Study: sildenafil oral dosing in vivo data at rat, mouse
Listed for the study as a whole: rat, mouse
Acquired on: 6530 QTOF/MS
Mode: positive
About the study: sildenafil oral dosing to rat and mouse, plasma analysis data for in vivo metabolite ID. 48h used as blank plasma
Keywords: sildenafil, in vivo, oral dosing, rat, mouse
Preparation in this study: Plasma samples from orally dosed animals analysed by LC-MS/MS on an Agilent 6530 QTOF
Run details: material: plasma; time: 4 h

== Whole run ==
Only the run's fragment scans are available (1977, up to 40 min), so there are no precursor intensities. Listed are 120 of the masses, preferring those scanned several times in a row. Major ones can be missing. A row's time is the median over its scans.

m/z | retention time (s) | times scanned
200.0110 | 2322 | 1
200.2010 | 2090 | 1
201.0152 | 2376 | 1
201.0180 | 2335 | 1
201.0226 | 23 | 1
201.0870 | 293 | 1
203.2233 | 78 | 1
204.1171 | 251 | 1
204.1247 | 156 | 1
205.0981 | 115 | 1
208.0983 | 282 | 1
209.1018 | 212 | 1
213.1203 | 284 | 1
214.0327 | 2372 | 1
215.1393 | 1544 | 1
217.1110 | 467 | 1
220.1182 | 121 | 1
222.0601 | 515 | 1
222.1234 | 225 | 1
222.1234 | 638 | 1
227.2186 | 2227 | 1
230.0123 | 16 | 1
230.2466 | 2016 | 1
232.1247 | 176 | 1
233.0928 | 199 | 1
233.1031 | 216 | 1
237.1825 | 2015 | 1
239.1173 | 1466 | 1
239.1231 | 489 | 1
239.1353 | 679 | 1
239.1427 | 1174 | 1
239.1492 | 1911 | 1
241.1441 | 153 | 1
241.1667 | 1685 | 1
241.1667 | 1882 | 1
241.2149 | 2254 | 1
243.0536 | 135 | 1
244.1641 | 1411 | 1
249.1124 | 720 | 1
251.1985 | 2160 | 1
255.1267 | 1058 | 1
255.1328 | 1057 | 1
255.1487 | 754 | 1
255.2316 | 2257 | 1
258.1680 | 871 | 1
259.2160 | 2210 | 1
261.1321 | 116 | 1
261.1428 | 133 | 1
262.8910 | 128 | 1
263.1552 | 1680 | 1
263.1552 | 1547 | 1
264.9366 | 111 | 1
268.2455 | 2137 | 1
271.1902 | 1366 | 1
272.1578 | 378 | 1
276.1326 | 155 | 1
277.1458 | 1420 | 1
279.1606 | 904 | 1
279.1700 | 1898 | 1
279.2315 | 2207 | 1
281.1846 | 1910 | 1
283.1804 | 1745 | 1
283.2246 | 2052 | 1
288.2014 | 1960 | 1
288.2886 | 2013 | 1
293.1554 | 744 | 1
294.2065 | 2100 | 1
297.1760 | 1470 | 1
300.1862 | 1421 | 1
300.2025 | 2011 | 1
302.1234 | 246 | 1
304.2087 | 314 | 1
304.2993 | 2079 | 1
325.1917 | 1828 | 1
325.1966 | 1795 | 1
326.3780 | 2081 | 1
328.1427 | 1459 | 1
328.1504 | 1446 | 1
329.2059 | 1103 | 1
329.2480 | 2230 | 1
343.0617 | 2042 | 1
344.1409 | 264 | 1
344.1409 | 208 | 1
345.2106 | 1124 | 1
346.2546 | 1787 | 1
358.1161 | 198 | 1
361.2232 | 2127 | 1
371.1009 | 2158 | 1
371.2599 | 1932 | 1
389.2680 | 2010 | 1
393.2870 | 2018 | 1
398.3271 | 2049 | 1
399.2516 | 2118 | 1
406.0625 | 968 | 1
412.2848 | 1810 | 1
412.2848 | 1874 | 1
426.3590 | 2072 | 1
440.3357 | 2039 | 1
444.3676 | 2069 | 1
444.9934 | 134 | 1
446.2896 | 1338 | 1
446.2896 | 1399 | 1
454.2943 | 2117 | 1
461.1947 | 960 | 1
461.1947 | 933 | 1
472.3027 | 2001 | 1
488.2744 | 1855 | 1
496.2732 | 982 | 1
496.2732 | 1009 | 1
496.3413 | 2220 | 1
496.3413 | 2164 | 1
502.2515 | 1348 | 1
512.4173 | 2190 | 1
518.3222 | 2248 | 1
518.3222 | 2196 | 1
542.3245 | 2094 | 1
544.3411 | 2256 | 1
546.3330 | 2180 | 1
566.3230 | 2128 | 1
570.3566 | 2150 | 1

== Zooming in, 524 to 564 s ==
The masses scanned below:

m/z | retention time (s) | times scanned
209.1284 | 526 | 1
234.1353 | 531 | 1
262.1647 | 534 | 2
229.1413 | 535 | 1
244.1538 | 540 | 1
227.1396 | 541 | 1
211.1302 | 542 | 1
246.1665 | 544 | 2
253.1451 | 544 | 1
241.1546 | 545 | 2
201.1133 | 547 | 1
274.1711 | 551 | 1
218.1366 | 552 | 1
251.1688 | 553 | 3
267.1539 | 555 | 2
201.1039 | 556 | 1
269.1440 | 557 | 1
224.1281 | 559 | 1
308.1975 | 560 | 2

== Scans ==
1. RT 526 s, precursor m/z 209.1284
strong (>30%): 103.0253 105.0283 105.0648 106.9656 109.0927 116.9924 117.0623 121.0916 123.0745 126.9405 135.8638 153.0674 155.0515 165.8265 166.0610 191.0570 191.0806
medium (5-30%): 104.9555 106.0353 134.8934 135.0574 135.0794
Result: By mass alone: 105.0648 C3H9N2O2+.

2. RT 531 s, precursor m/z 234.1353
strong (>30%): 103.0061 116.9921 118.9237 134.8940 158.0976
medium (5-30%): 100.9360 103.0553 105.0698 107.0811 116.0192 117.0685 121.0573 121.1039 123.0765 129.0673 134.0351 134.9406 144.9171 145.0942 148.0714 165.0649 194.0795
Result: No annotation.

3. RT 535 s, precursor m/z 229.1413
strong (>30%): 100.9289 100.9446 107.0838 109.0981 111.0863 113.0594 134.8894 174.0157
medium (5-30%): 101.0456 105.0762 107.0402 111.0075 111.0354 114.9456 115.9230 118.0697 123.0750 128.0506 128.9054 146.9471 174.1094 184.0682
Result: No annotation.

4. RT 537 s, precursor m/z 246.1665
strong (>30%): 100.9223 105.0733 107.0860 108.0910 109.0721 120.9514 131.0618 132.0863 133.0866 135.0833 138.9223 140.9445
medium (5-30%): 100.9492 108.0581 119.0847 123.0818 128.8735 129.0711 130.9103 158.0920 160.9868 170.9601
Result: No confident match or formula.

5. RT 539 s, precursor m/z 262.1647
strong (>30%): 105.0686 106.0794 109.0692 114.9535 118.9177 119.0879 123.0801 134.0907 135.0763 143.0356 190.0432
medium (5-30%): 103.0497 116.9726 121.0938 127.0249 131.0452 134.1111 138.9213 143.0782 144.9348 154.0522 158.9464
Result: Tentative composition C12H24NO5+. Some main peaks are unassigned, so the spectrum may be mixed.

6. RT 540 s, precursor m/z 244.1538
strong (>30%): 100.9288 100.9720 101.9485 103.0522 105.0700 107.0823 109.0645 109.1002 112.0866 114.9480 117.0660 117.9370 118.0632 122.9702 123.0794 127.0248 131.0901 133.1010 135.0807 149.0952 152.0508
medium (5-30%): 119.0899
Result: Tentative composition C12H22NO4+. Some main peaks are unassigned, so the spectrum may be mixed.

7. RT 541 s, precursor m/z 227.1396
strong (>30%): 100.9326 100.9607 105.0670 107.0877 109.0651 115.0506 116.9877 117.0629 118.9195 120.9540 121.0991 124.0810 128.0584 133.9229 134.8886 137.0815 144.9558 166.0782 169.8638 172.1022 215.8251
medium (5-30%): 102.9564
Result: No annotation.

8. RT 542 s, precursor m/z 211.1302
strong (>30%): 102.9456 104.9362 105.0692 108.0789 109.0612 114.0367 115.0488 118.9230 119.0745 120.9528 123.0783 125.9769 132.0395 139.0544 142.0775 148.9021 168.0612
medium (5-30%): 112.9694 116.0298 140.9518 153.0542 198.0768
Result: Tentative composition C10H20NaO3+. Some main peaks are unassigned, so the spectrum may be mixed.

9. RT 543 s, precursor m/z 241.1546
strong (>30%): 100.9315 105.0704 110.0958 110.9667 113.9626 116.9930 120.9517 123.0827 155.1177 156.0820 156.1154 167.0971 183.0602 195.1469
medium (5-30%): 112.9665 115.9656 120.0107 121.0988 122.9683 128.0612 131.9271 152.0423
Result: Tentative composition C12H21N2O3+. Some main peaks are unassigned, so the spectrum may be mixed.

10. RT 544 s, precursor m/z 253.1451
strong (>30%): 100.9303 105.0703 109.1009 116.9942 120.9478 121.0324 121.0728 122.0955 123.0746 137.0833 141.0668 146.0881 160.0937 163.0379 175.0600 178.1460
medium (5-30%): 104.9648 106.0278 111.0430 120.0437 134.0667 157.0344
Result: By mass alone: 109.1009 C8H13+, 105.0703 C8H9+.

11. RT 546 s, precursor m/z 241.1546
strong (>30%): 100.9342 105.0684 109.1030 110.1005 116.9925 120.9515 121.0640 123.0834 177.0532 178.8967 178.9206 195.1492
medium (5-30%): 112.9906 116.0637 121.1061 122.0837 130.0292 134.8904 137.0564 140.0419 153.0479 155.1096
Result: Tentative composition C12H21N2O3+. Some main peaks are unassigned, so the spectrum may be mixed.

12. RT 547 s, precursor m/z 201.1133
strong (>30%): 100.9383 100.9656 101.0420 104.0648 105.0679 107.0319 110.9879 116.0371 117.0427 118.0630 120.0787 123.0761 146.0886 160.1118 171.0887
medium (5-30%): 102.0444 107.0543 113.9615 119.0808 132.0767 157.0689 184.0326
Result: Tentative composition C10H17O4+. A better scan would help confirm this. Some main peaks are unassigned, so the spectrum may be mixed.

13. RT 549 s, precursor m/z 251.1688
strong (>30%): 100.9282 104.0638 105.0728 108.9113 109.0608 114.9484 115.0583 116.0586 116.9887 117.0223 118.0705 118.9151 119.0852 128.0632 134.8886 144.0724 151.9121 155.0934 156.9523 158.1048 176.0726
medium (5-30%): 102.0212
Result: No confident match or formula.

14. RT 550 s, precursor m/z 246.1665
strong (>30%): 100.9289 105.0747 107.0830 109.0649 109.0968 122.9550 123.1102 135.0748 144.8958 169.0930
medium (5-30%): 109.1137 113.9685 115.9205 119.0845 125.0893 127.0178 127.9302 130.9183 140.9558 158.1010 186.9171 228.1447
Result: No annotation.

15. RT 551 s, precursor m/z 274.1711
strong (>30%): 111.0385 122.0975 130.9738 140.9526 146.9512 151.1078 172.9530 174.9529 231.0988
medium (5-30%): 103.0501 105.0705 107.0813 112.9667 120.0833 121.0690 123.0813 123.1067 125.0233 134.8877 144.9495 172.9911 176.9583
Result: By mass alone: 122.0975 C8H12N+.

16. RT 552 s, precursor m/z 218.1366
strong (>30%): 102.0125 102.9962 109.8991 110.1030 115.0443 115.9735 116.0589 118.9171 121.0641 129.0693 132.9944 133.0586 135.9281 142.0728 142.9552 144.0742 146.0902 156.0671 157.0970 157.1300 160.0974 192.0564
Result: Unknown.

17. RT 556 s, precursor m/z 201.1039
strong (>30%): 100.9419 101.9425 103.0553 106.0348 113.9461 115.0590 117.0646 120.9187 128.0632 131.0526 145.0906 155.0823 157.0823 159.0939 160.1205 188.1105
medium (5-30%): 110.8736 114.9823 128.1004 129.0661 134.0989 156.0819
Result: Mass differences fit C2H2O to 159.0939, CH3NO to 156.0819. By mass alone: 156.0819 C11H10N+, 103.0553 C8H7+.

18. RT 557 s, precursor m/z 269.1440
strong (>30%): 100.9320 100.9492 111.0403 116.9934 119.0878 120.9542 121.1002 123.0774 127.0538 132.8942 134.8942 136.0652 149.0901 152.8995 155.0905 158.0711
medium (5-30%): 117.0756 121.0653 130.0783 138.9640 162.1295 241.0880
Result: Not annotated.

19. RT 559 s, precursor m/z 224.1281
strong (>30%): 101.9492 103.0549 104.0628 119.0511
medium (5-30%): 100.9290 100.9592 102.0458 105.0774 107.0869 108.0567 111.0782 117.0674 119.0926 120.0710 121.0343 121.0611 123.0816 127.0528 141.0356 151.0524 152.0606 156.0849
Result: Tentative composition C12H18NO3+. Some main peaks are unassigned, so the spectrum may be mixed.

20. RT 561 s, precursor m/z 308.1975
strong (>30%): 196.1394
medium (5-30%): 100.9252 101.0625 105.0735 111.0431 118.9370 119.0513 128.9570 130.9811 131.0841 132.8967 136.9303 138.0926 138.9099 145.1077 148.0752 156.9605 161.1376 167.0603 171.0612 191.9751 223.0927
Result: By mass alone: 145.1077 C5H13N4O+, 138.0926 C8H12NO+.

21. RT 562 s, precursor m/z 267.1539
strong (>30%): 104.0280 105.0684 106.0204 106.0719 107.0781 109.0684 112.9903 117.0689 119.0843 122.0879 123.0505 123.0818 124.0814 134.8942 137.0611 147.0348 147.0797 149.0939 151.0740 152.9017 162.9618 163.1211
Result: No annotation.

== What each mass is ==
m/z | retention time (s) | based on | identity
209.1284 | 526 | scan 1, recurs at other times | unknown (perhaps background, or a peak's tail)
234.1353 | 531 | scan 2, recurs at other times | unknown (perhaps background, or a peak's tail)
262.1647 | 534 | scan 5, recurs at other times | tentatively C12H24NO5+ (the spectrum may be mixed) (perhaps background, or a peak's tail)
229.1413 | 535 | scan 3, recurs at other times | unknown (perhaps background, or a peak's tail)
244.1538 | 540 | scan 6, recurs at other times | tentatively C12H22NO4+ (the spectrum may be mixed) (perhaps background, or a peak's tail)
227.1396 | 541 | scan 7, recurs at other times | unknown (perhaps background, or a peak's tail)
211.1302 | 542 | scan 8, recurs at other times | tentatively C10H20NaO3+ (the spectrum may be mixed) (perhaps background, or a peak's tail)
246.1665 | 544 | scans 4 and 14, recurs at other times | unknown (perhaps background, or a peak's tail)
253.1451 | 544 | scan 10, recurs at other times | unknown (perhaps background, or a peak's tail)
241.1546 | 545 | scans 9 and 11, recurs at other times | tentatively C12H21N2O3+ (the spectrum may be mixed) (perhaps background, or a peak's tail)
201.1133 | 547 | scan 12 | tentatively C10H17O4+ (the spectrum may be mixed)
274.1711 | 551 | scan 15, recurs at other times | unknown (perhaps background, or a peak's tail)
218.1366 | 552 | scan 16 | unknown
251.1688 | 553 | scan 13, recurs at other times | unknown (perhaps background, or a peak's tail)
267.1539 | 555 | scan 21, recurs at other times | unknown (perhaps background, or a peak's tail)
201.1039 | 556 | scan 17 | unknown
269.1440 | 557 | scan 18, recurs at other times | unknown (perhaps background, or a peak's tail)
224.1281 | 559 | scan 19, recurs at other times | tentatively C12H18NO3+ (the spectrum may be mixed) (perhaps background, or a peak's tail)
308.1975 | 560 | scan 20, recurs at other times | unknown (perhaps background, or a peak's tail)